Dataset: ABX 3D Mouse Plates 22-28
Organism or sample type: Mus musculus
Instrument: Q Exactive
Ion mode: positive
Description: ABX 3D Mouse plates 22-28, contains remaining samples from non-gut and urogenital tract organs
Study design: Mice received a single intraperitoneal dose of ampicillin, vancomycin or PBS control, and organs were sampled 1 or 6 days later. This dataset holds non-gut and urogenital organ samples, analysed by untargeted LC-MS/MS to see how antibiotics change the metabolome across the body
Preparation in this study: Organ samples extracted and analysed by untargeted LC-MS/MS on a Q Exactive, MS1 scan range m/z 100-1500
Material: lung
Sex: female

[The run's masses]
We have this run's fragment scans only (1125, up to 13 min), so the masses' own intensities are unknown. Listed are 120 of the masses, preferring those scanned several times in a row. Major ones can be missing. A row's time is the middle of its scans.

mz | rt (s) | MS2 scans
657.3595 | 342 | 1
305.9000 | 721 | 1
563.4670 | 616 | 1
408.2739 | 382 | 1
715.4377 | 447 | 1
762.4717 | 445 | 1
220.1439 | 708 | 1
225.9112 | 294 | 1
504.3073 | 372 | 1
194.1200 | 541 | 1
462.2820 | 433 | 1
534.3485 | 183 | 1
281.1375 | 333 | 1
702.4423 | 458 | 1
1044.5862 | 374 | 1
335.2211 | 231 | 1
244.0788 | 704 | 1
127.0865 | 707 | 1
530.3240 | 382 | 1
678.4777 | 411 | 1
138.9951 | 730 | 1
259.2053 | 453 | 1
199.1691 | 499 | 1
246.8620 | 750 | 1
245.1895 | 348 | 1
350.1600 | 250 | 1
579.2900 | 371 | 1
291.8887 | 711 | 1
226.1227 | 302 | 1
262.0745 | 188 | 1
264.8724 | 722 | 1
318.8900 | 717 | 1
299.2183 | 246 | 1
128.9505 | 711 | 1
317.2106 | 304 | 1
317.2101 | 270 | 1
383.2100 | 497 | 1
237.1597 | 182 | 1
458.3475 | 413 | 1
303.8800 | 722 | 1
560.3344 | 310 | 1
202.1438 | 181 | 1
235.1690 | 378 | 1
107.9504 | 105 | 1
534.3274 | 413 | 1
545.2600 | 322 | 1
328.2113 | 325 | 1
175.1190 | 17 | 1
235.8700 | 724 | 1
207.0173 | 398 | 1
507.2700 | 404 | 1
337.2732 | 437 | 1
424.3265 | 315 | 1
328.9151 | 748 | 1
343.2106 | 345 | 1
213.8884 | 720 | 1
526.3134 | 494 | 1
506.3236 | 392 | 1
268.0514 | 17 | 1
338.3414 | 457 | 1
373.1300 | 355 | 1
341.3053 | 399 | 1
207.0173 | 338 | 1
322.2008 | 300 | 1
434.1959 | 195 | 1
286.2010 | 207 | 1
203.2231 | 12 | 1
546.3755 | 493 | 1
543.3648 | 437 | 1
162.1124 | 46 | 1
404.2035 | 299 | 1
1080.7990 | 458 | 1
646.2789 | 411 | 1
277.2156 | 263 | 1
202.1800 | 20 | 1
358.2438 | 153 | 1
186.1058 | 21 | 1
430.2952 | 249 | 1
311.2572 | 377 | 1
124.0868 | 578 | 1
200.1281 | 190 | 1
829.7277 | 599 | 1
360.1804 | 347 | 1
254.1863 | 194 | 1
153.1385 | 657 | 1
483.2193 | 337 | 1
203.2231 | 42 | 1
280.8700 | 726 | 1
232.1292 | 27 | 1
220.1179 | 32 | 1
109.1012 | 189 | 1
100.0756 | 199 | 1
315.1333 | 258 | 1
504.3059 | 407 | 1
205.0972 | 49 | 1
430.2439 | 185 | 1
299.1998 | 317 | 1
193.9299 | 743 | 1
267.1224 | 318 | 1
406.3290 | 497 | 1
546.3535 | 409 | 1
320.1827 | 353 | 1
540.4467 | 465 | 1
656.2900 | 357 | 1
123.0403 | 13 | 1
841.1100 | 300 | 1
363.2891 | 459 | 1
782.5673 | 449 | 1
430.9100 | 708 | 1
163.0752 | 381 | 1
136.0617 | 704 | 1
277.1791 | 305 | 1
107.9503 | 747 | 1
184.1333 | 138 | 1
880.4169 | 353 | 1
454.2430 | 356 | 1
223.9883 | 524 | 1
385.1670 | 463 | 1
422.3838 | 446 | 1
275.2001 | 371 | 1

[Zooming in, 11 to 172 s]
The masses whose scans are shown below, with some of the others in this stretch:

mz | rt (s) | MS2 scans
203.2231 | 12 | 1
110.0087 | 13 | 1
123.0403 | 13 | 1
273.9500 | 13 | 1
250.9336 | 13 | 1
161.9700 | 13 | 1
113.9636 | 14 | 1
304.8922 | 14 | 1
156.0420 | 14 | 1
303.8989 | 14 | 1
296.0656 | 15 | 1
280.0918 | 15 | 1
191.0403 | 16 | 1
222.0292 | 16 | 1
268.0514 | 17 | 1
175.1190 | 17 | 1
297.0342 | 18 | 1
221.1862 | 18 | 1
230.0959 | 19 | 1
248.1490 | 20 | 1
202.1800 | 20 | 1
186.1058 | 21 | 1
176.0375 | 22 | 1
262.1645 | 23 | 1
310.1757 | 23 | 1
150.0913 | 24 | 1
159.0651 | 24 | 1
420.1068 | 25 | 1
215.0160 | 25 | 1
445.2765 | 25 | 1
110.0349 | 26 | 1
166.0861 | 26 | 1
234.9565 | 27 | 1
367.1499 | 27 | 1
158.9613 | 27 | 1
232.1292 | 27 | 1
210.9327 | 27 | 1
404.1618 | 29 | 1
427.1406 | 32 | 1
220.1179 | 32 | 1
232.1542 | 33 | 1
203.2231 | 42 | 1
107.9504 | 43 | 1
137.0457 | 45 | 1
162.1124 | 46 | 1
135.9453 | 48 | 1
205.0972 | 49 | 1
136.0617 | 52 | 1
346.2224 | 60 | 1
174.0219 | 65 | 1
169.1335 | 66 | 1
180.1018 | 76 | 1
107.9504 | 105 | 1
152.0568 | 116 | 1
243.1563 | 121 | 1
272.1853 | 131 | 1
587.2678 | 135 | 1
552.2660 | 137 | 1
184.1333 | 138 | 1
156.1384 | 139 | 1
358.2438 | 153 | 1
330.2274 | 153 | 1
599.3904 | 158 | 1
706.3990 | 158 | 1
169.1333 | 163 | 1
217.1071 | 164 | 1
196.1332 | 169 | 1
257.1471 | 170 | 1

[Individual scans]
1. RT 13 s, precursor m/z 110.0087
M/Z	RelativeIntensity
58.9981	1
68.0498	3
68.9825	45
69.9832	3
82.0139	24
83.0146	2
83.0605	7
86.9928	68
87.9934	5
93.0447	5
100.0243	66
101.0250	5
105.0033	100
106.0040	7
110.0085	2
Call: Likely magnesium adduct ion: MgC3H4NO2+. Estimated probability 0.96.

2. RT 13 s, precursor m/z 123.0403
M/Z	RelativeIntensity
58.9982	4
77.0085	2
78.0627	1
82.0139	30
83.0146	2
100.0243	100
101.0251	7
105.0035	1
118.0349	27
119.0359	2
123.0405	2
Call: Likely magnesium adduct ion: MgC4H7N2O+. Estimated probability 0.89.

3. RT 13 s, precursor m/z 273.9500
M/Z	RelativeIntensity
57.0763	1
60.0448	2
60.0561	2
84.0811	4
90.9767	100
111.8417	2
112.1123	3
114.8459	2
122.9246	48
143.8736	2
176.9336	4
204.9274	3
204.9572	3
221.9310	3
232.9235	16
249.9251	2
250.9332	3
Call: Likely inorganic or metal-containing ion. Estimated probability 0.80.

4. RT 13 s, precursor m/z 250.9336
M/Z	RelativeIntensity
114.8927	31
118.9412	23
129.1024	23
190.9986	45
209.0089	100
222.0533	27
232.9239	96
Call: Precursor loses H2O to 232.9239.

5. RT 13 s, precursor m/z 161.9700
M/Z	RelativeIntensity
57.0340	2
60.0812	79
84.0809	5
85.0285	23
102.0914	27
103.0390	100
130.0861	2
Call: Likely inorganic or metal-containing ion. This scan alone may not settle the call. Estimated probability 0.76.

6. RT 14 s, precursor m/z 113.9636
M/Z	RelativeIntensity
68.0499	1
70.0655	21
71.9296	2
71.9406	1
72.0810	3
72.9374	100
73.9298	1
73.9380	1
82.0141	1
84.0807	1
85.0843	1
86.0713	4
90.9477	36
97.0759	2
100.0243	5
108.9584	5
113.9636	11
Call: Likely iron adduct ion: FeC2H4NO+. Estimated probability 0.97.

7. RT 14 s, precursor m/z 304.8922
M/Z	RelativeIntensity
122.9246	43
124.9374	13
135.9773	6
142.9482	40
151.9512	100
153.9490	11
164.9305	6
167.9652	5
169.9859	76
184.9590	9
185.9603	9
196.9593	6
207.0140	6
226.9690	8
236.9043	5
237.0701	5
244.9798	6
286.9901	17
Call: Likely inorganic or metal-containing ion. Estimated probability 0.80.

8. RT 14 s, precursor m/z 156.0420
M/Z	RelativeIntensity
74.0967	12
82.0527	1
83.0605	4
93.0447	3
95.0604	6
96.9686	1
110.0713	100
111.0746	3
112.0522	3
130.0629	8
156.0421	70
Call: Likely inorganic or metal-containing ion. This scan alone may not settle the call. Estimated probability 0.78.

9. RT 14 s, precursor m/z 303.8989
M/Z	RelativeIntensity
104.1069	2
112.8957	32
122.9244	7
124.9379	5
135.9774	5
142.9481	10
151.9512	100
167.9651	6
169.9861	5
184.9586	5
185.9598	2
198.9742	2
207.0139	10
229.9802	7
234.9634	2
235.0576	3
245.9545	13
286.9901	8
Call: Likely inorganic or metal-containing ion. Estimated probability 0.80.

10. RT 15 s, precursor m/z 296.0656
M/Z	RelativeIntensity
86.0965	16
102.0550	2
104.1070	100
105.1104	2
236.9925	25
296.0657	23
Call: [M+K]+ of C8H20NO6P, probably Glycero-3-phosphocholine, C[N+](C)(C)CCOP(=O)([O-])OCC(O)CO. Estimated probability 0.87. Likely class: Glycerophospholipids.
Peaks:
  296.0657 C8H20KNO6P+ (precursor)
  236.9925 C5H11KO6P+ from *CCOP(=O)([O-])OCC(O)CO
  104.1070 C5H14NO+ choline
  86.0965 C5H12N+
Candidates for C8H20NO6P [M+K]+, with the chance of each:
  Glycero-3-phosphocholine, C[N+](C)(C)CCOP(=O)([O-])OCC(O)CO: 87%
  none of these: 13%

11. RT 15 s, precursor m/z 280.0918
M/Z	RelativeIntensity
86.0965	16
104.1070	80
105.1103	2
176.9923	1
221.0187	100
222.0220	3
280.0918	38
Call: Appears at about the same time as scan 10, and the two masses fit one molecule, C8H20NO6P, as [M+K]+ there and [M+Na]+ here. Best structure, with high confidence: Glycero-3-phosphocholine, C[N+](C)(C)CCOP(=O)([O-])OCC(O)CO (C8H20NO6P, [M+Na]+). Estimated probability 0.98. Likely class: Glycerophospholipids.
Peaks:
  280.0918 C8H20NNaO6P+ (precursor)
  221.0187 C5H11NaO6P+ from *CCOP(=O)([O-])OCC(O)CO
  104.1070 C5H14NO+ choline
  86.0965 C5H12N+
Candidates for C8H20NO6P [M+Na]+, with the chance of each:
  Glycero-3-phosphocholine, C[N+](C)(C)CCOP(=O)([O-])OCC(O)CO: 98%
  none of these: 2%

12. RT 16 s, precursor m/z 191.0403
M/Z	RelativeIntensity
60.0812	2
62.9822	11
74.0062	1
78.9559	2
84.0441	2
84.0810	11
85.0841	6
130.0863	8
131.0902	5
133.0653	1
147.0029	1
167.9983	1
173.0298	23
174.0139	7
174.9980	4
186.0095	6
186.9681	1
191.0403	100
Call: Precursor loses NH3 to 174.0139, H2O to 173.0298.

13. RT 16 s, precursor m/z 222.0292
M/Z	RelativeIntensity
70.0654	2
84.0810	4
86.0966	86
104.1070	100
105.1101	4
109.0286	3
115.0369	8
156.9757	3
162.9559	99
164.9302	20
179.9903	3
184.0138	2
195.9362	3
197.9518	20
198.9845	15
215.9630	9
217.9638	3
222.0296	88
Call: [M+K]+ of C5H14NO4P; best candidate, uncertain: Phosphocholine, C[N+](C)(C)CCOP(=O)([O-])O. Estimated probability 0.62. Likely class: Organic phosphoric acids and derivatives.
Peaks:
  222.0296 C5H14KNO4P+ (precursor)
  162.9559 C2H5KO4P+ (C3H9N lost)
  104.1070 C5H14NO+
  86.0966 C5H12N+
  84.0810 C5H10N+
Candidates for C5H14NO4P [M+K]+, with the chance of each:
  Phosphocholine, C[N+](C)(C)CCOP(=O)([O-])O: 62%
  none of these: 38%

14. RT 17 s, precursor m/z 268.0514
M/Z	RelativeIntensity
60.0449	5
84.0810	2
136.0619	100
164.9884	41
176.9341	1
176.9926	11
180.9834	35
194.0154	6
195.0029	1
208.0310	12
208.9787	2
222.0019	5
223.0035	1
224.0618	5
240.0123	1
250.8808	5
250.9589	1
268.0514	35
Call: Ion formula C9H15KN3O2S+; adduct and structure open. Another ion of the same compound would help confirm this.

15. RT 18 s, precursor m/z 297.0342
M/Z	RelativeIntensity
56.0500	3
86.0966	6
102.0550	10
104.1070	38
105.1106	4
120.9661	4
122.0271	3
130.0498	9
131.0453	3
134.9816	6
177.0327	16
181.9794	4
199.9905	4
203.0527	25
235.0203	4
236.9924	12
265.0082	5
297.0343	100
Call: Precursor loses CH4O to 265.0082, C6H10O5 to 134.9816. Fragments with one fitting formula: 130.0498 C5H8NO3+, 102.0550 C4H8NO2+, 86.0966 C5H12N+, 56.0500 C3H6N+. Often a marker: 86.0966 (leucine or isoleucine immonium); isomers are possible.

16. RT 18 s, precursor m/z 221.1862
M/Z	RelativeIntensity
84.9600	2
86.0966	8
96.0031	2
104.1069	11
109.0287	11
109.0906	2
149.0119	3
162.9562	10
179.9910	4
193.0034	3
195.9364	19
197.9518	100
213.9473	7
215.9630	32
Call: Fragments with one fitting formula: 104.1069 C5H14NO+, 86.0966 C5H12N+.

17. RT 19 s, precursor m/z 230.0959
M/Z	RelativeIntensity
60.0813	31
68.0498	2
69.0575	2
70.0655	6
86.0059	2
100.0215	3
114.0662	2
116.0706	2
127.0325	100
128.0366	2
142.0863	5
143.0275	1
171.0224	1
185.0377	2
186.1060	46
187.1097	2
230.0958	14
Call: C9H15N3O2S, seen as [M+H]+. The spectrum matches Ergothioneine, C(Cc1c[nH]c(=S)[nH]1)(C(=O)[O-])[N+](C)(C)C (MSI level 2). Compound class: Organic acids and derivatives / Carboxylic acids and derivatives.
Peaks:
  230.0958 C9H16N3O2S+ (precursor)
  186.1060 C8H16N3S+ (CO2 lost)
  171.0224 C6H7N2O2S+ (C3H9N lost)
  143.0275 C5H7N2OS+ (C4H9NO lost)
  127.0325 C5H7N2S+
  100.0215 C4H6NS+
  86.0059 C3H4NS+
  68.0498 C4H6N+
  60.0813 C3H10N+ protonated trimethylamine

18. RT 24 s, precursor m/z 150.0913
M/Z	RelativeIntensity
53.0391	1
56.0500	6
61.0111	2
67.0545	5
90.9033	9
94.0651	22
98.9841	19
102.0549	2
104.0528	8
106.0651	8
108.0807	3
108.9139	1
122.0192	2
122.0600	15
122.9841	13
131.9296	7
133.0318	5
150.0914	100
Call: Ion formula C9H12NO+; adduct and structure open.

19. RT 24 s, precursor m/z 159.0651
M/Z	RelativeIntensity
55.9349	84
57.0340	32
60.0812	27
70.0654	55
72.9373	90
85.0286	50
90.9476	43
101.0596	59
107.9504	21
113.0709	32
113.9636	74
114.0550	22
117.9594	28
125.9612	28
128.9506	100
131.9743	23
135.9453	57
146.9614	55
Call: Fragments with one fitting formula: 114.0550 C5H8NO2+, 113.0709 C5H9N2O+, 101.0596 C5H9O2+, 85.0286 C4H5O2+, 57.0340 C3H5O+. Often a marker: 85.0286 (the acylcarnitine marker); isomers are possible.

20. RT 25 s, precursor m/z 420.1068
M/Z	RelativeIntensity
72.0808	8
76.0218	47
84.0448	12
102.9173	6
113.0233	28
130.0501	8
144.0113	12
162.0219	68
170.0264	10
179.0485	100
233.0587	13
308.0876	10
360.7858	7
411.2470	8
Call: Ion C15H22N3O9S+, likely [M+H]+ of C15H21N3O9S; structure open. Estimated probability 0.89. Likely class: Carboxylic acids and derivatives.
Peaks:
  308.0876 C13H14N3O6+
  233.0587 C8H13N2O4S+
  170.0264 C7H8NO2S+
  162.0219 C5H8NO3S+
  144.0113 C5H6NO2S+
  130.0501 C5H8NO3+
  113.0233 C5H5O3+
  84.0448 C4H6NO+
  76.0218 C2H6NS+
  72.0808 C4H10N+

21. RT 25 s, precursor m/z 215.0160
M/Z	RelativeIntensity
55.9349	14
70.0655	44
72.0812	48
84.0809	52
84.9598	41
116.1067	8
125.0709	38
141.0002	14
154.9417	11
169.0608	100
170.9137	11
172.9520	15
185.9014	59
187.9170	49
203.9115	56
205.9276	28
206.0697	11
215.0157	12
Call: Likely inorganic or metal-containing ion. This scan alone may not settle the call. Estimated probability 0.78.

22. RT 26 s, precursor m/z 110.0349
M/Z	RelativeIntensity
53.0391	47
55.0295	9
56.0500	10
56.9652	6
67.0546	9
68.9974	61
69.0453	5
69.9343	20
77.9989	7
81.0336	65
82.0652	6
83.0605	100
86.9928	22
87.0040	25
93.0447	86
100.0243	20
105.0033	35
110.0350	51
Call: Ion formula C4H4N3O+; adduct and structure open. May be an in-source fragment.

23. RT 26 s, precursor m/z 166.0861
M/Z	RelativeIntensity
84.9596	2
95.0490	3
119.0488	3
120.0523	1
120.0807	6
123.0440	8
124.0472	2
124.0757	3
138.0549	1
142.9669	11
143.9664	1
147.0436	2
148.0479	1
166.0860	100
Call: Ion C9H12NO2+, likely [M+H]+ of C9H11NO2; structure open. Estimated probability 0.73.
Peaks:
  166.0860 C9H12NO2+ (precursor)
  138.0549 C7H8NO2+ (C2H4 lost)
  124.0757 C7H10NO+ (C2H2O lost)
  123.0440 C7H7O2+ (C2H5N lost)
  120.0807 C8H10N+ (CH2O2 lost)
  119.0488 C8H7O+ (CH5NO lost)
  95.0490 C6H7O+ (C3H5NO lost)
Candidates for C9H11NO2 [M+H]+, with the chance of each:
  Phenylalanine, NC(Cc1ccccc1)C(=O)O: 16%
  Norsalsolinol, Oc1cc2c(cc1O)CNCC2: 4%
  none of these: 80%

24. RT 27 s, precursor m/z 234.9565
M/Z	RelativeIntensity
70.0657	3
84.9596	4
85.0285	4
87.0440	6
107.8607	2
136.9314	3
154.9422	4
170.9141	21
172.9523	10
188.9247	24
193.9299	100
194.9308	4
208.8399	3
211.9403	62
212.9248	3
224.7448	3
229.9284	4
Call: Likely inorganic or metal-containing ion. Estimated probability 0.80.

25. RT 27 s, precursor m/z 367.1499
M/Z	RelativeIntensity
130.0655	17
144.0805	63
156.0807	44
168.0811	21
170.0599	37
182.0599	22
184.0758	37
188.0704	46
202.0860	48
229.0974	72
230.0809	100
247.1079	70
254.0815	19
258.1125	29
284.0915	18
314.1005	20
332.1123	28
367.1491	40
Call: Formula candidates: C17H23N2O7+, score 0.89. Assuming C17H23N2O7+: assigned product ions: 332.1123 C17H18NO6+, 284.0915 C16H14NO4+, 258.1125 C15H16NO3+, 254.0815 C15H12NO3+, 247.1079 C13H15N2O3+, 230.0809 C13H12NO3+, 229.0974 C13H13N2O2+, 202.0860 C12H12NO2+, 188.0704 C11H10NO2+, 184.0758 C12H10NO+, 182.0599 C12H8NO+, 170.0599 C11H8NO+, 168.0811 C12H10N+, 156.0807 C11H10N+, 144.0805 C10H10N+, 130.0655 C9H8N+. Precursor loses H2O + NH3 to 332.1123.

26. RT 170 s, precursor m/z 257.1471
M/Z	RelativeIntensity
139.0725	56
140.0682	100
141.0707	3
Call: Ion formula C10H22N2NaO4+; adduct and structure open. This scan alone may not settle the call. Estimated probability 0.95.
Peaks:
  140.0682 C5H11NNaO2+
  139.0725 C6H12NaO2+

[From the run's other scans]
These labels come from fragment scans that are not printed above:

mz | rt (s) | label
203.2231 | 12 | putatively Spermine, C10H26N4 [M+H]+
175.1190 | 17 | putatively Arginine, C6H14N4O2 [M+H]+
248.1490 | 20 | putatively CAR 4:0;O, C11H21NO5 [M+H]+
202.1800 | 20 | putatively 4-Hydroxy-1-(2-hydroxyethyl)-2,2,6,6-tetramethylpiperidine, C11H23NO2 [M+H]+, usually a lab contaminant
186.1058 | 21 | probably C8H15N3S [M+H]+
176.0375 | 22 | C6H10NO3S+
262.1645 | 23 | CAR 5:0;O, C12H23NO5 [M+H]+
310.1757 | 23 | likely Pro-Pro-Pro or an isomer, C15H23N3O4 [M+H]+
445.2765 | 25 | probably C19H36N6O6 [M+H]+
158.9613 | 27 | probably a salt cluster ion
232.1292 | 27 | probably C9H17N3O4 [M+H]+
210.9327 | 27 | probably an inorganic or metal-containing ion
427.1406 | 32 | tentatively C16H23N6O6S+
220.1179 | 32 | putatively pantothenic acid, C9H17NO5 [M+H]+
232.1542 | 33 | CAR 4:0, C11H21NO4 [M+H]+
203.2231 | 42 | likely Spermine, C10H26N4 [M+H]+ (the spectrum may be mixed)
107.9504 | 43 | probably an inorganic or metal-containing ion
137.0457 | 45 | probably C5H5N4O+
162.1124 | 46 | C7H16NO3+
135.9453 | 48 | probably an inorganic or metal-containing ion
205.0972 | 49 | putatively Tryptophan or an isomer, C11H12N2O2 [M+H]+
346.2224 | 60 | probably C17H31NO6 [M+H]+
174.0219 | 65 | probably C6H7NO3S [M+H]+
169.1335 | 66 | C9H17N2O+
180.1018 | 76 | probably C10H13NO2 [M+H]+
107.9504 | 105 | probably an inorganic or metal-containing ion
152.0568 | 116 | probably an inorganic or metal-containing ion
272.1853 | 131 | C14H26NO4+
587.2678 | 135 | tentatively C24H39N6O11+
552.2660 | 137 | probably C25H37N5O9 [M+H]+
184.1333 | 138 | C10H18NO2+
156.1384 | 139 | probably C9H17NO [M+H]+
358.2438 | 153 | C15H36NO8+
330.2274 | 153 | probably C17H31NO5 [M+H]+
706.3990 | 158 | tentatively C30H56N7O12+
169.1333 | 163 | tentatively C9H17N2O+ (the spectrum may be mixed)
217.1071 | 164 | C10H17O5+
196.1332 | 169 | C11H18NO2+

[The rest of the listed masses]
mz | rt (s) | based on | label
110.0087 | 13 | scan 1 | probably a magnesium adduct ion
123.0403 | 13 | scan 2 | probably a magnesium adduct ion
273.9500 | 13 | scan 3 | probably an inorganic or metal-containing ion
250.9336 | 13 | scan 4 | no label
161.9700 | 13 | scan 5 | probably an inorganic or metal-containing ion
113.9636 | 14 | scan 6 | probably an iron adduct ion
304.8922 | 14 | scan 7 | probably an inorganic or metal-containing ion
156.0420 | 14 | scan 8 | probably an inorganic or metal-containing ion
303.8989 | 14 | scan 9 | probably an inorganic or metal-containing ion
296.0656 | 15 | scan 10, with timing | probably [M+K]+ of the molecule that gives 280.0918 (Glycero-3-phosphocholine)
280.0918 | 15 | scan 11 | Glycero-3-phosphocholine, C8H20NO6P [M+Na]+
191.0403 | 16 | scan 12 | no label
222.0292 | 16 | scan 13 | tentatively Phosphocholine, C5H14NO4P [M+K]+
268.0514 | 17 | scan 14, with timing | probably [M+K]+ of the molecule that gives 230.0959 (putatively Ergothioneine)
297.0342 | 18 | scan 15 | no label
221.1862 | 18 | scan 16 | no label
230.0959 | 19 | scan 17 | putatively Ergothioneine, C9H15N3O2S [M+H]+
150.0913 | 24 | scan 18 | probably C9H12NO+
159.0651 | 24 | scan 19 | no label
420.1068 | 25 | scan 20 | probably C15H21N3O9S [M+H]+
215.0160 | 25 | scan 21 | probably an inorganic or metal-containing ion
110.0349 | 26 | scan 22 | probably C4H4N3O+
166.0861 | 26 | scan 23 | probably C9H11NO2 [M+H]+
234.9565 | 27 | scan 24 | probably an inorganic or metal-containing ion
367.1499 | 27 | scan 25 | no label
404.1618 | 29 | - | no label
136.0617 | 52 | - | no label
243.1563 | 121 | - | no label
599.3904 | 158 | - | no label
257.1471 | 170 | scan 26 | probably C10H22N2NaO4+

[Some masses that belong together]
- At 15 s, 2 masses probably come from one molecule, Glycero-3-phosphocholine (C8H20NO6P): 280.0918 [M+Na]+ and 296.0656 [M+K]+.
- At 19 s, 2 masses probably come from one molecule, putatively Ergothioneine (C9H15N3O2S): 230.0959 [M+H]+ and 268.0514 [M+K]+.